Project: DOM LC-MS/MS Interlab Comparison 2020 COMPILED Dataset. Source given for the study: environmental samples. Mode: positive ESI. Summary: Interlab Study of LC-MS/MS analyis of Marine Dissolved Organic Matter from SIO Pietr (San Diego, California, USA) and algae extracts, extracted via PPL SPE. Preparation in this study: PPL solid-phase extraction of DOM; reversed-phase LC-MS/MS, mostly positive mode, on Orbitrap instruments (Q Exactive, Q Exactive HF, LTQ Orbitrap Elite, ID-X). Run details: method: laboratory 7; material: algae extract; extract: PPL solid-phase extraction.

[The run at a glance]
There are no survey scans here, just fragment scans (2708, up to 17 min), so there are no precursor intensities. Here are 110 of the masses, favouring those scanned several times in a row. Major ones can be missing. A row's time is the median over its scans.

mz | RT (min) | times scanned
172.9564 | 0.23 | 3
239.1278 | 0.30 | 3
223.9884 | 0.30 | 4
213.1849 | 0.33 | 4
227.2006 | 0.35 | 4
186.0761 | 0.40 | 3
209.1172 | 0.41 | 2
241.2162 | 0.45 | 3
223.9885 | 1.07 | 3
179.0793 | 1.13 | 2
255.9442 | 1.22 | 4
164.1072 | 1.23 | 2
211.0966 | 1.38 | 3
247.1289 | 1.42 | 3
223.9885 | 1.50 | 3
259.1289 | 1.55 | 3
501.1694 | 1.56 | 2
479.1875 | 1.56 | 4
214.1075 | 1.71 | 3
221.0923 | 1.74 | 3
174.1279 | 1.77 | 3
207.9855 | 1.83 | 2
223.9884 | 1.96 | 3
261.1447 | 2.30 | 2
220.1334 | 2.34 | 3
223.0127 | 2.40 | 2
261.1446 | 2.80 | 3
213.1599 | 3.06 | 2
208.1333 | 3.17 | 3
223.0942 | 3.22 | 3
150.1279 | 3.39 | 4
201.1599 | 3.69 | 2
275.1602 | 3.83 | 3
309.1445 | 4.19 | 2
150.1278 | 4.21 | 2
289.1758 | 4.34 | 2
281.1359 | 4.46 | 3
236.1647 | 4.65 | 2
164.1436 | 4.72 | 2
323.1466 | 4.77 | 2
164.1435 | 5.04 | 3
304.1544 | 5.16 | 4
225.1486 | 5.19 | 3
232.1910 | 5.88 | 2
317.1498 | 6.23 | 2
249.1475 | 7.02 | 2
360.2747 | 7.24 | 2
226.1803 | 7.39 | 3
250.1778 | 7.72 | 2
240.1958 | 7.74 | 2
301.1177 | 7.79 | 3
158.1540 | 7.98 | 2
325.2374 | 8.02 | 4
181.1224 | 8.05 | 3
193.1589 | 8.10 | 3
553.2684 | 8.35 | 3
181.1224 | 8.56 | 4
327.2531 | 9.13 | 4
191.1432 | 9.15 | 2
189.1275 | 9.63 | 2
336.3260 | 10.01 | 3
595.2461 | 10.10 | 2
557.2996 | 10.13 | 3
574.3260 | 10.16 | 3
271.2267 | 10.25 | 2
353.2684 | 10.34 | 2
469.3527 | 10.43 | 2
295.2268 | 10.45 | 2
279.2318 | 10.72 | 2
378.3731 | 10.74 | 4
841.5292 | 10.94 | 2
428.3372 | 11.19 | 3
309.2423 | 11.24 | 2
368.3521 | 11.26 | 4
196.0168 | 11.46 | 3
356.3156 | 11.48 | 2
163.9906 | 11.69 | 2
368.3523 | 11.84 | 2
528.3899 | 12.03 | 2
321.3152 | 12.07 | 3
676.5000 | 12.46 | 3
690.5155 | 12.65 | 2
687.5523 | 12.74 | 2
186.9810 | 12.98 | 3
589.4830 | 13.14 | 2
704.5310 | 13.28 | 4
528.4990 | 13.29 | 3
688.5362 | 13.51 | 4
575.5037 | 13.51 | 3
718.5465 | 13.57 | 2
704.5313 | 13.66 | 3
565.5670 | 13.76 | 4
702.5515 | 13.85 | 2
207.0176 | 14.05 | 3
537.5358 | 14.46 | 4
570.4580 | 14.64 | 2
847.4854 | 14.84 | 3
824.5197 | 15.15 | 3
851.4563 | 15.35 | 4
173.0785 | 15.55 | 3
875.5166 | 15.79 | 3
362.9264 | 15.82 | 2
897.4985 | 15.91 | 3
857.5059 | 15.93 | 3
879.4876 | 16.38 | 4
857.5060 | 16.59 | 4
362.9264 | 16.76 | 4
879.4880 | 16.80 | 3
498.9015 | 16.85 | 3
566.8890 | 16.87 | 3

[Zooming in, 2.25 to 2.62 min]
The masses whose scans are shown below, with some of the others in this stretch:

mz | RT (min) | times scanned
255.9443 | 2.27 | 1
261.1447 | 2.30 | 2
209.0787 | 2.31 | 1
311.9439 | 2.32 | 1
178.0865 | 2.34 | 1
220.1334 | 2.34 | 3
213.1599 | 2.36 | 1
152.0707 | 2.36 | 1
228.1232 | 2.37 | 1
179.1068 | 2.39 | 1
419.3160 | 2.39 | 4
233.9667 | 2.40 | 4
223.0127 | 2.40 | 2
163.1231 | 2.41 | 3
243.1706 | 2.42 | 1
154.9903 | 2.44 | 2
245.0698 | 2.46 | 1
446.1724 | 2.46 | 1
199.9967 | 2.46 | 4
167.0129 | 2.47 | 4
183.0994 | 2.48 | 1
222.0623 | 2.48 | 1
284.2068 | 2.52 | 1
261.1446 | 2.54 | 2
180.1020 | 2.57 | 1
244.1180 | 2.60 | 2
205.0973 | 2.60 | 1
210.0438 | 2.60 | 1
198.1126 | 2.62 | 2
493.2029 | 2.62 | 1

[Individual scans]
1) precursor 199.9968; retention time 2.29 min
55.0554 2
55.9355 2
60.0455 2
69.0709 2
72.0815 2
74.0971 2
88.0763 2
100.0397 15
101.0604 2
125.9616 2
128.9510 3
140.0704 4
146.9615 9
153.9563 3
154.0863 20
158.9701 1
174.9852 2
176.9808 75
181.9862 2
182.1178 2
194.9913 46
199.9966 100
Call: Reads as iron adduct ion (FeC2H9N4O2Na+).

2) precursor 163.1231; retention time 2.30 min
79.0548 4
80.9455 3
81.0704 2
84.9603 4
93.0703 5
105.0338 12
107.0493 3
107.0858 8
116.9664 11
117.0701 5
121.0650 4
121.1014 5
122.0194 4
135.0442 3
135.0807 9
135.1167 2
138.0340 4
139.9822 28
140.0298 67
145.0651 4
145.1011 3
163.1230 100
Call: Best ion formula, uncertain: C10H15N2+. This ion alone may not settle the call.

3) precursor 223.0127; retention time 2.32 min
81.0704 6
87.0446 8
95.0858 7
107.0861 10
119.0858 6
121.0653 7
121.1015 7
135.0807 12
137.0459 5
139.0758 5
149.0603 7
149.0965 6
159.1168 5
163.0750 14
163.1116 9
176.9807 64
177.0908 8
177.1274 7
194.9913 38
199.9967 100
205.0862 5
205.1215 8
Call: By mass alone: 87.0446 C4H7O2+. No confident formula. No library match.

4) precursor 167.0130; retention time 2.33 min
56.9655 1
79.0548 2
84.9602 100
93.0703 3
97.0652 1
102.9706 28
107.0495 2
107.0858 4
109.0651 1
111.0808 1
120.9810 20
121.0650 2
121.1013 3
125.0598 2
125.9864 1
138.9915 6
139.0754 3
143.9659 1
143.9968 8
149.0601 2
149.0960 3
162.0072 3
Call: Reads as inorganic or metal-containing ion.

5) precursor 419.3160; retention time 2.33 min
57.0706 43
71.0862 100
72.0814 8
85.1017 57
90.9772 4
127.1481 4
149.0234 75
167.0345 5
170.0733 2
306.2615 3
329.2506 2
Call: Ion C26H43O4+, likely [M+H]+ of C26H42O4; structure open. Class: Benzene and substituted derivatives.
Peak formulas, by exact mass: 167.0345 = C8H7O4+; 149.0234 = C8H5O3+; 127.1481 = C9H19+; 85.1017 = C6H13+; 71.0862 = C5H11+; 57.0706 = C4H9+

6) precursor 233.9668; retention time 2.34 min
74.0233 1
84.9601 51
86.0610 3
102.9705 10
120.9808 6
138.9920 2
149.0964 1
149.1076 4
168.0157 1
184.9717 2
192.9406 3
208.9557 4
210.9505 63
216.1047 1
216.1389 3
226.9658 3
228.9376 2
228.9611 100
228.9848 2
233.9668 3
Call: Reads as inorganic or metal-containing ion.

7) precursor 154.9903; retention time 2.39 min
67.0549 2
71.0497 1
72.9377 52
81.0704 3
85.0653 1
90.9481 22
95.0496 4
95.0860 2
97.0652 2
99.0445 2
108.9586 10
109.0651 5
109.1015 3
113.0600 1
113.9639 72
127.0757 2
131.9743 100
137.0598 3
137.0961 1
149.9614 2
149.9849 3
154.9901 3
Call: Reads as inorganic or metal-containing ion.

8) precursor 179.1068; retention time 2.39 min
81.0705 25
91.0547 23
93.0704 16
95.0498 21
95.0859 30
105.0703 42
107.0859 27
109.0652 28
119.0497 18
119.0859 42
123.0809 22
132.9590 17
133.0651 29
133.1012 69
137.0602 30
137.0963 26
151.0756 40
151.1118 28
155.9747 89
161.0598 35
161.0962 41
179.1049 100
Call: Mass differences fit H2O to 161.0962, C2H4 to 151.0756, CH2O2 to 133.1012, C2H4O2 to 119.0859. By mass alone: 161.0962 C11H13O+, 151.1118 C10H15O+, 137.0963 C9H13O+, 137.0602 C8H9O2+, 133.1012 C10H13+, 123.0809 C8H11O+, 119.0859 C9H11+, 109.0652 C7H9O+, 107.0859 C8H11+, 105.0703 C8H9+, 95.0859 C7H11+, 95.0498 C6H7O+, 93.0704 C7H9+, 91.0547 C7H7+, 81.0705 C6H9+. Possible markers: 91.0547 (benzyl or tropylium). No confident formula. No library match.

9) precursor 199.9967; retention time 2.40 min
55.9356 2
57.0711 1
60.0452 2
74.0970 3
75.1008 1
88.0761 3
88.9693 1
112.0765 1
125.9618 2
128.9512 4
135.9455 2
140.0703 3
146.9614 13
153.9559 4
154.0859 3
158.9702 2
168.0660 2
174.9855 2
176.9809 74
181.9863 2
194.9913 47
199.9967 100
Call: Reads as iron adduct ion (FeC2H9N4O2Na+).

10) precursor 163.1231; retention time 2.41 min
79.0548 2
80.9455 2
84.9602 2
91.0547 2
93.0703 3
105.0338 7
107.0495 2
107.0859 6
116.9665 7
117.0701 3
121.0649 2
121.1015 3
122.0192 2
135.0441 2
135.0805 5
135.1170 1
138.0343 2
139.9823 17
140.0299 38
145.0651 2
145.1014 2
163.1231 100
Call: Ion formula C10H15N2+; adduct and structure open. This ion alone may not settle the call.

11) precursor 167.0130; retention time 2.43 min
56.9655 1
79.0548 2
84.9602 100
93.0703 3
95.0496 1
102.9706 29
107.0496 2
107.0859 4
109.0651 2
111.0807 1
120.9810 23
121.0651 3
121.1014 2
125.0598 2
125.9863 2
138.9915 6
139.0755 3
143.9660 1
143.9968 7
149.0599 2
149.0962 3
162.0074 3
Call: Reads as inorganic or metal-containing ion.

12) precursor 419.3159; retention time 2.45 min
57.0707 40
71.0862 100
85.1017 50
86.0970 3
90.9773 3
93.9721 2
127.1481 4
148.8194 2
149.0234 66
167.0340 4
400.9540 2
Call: Ion C26H43O4+, likely [M+H]+ of C26H42O4; structure open. Class: Benzene and substituted derivatives.
Peak formulas, by exact mass: 149.0234 = C8H5O3+; 127.1481 = C9H19+; 85.1017 = C6H13+; 71.0862 = C5H11+; 57.0707 = C4H9+

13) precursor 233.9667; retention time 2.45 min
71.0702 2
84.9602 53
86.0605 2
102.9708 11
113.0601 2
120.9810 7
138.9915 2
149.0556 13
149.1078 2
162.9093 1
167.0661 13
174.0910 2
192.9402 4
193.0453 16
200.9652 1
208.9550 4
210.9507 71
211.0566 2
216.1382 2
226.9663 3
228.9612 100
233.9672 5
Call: Reads as inorganic or metal-containing ion.

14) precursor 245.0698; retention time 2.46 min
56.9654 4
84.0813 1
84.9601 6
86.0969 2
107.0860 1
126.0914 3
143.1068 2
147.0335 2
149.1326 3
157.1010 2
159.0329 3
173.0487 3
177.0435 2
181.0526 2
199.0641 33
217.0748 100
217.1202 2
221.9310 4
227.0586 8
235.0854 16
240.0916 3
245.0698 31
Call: Reads as metal adduct ion.

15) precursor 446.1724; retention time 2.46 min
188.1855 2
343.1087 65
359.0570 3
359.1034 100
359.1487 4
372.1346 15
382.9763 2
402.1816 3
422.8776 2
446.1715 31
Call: Best ion formula, uncertain: C20H29N3NaO5S+. This ion alone may not settle the call.

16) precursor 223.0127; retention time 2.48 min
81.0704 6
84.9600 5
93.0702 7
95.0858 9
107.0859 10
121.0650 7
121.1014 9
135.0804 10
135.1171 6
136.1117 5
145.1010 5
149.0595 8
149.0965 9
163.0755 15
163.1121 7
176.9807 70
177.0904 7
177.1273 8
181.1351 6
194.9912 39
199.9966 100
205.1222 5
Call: No confident formula. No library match.

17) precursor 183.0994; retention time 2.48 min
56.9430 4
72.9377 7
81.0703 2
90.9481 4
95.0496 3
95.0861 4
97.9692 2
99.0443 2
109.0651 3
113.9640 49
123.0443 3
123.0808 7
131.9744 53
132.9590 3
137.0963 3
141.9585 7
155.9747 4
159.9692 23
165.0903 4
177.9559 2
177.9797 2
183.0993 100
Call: By mass alone: 123.0443 C7H7O2+, 109.0651 C7H9O+. No confident formula. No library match.

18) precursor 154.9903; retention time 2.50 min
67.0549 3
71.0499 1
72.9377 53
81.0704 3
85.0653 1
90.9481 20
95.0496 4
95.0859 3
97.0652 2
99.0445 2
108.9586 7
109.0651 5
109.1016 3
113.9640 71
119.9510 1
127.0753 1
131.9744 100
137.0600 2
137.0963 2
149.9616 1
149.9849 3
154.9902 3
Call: Reads as inorganic or metal-containing ion.

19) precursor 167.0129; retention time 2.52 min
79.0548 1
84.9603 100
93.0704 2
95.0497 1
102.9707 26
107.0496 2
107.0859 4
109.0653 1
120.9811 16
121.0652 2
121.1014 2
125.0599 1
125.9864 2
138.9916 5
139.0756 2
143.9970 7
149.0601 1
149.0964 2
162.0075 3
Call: Reads as inorganic or metal-containing ion.

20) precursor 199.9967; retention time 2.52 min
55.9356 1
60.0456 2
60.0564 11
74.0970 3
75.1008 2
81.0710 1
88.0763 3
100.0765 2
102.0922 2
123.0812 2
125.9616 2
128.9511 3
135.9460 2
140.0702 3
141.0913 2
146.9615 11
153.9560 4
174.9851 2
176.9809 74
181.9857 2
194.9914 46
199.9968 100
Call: Reads as inorganic or metal-containing ion.

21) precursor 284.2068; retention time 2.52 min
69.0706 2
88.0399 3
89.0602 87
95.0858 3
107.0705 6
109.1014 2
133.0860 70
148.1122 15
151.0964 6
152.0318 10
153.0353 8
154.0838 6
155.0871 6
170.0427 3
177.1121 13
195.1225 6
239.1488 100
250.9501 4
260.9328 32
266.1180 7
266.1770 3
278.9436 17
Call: [M+NH4]+ of C12H26O6; best candidate, uncertain: 3,6,9,12,15-Pentaoxaheptadecan-1-ol, CCOCCOCCOCCOCCOCCO. Class: Organooxygen compounds.
Peak formulas, by exact mass: 239.1488 = C10H23O6+; 195.1225 = C8H19O5+; 151.0964 = C6H15O4+; 133.0860 = C6H13O3+; 107.0705 = C4H11O3+; 89.0602 = C4H9O2+
Candidates for C12H26O6 [M+NH4]+, with the chance of each: 3,6,9,12,15-Pentaoxaheptadecan-1-ol, CCOCCOCCOCCOCCOCCO, p=51%; none of these, p=49%

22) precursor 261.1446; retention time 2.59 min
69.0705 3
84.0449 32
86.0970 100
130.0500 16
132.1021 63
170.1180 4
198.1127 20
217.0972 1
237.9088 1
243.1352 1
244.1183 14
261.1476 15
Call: gamma-Glutamylleucine, C11H20N2O5, [M+H]+, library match (level 2). SMILES CC(C)CC(NC(=O)CCC(N)C(=O)O)C(=O)O Isomers are not excluded.
Peak formulas, by exact mass: 261.1476 = precursor; 244.1183 = C11H18NO5+; 243.1352 = C11H19N2O4+; 198.1127 = C10H16NO3+; 170.1180 = C9H16NO2+; 132.1021 = C6H14NO2+; 130.0500 = C5H8NO3+; 86.0970 = C5H12N+; 84.0449 = C4H6NO+

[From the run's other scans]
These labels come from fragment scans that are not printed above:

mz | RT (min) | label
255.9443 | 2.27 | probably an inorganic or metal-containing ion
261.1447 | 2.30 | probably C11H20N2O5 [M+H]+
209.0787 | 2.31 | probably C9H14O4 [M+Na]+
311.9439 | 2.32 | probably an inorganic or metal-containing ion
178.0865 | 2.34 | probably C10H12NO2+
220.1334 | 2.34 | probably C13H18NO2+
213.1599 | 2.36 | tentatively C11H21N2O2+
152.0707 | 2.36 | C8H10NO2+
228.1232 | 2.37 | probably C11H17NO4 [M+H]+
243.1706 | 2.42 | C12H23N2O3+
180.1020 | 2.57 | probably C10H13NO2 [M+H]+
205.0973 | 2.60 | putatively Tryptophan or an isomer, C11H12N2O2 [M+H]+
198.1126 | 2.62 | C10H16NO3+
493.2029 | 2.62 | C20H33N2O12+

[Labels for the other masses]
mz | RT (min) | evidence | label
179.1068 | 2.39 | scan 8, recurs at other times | unlabelled (perhaps background, or a peak's tail)
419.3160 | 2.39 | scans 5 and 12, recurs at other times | probably C26H42O4 [M+H]+ (perhaps background, or a peak's tail)
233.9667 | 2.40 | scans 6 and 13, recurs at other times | probably an inorganic or metal-containing ion (perhaps background, or a peak's tail)
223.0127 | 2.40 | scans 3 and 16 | unlabelled
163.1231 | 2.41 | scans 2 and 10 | tentatively C10H15N2+
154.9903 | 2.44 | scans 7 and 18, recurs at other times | probably an inorganic or metal-containing ion (perhaps background, or a peak's tail)
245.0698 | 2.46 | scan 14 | probably a metal adduct ion
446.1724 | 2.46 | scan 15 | tentatively C20H29N3NaO5S+
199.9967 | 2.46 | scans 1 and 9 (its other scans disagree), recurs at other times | probably an iron adduct ion (perhaps background, or a peak's tail)
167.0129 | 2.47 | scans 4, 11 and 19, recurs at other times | probably an inorganic or metal-containing ion (perhaps background, or a peak's tail)
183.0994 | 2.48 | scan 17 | unlabelled
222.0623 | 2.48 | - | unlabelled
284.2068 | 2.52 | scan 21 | tentatively 3,6,9,12,15-Pentaoxaheptadecan-1-ol, C12H26O6 [M+NH4]+, usually a lab contaminant
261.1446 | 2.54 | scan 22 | putatively gamma-Glutamylleucine or an isomer, C11H20N2O5 [M+H]+
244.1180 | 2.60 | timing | probably [M+H-NH3]+ of the molecule that gives 261.1446 (putatively gamma-Glutamylleucine or an isomer)
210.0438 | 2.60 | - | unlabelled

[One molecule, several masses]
- At 2.54 min, 2 masses probably come from one molecule, putatively gamma-Glutamylleucine or an isomer (C11H20N2O5): 261.1446 [M+H]+ and 244.1180 [M+H-NH3]+.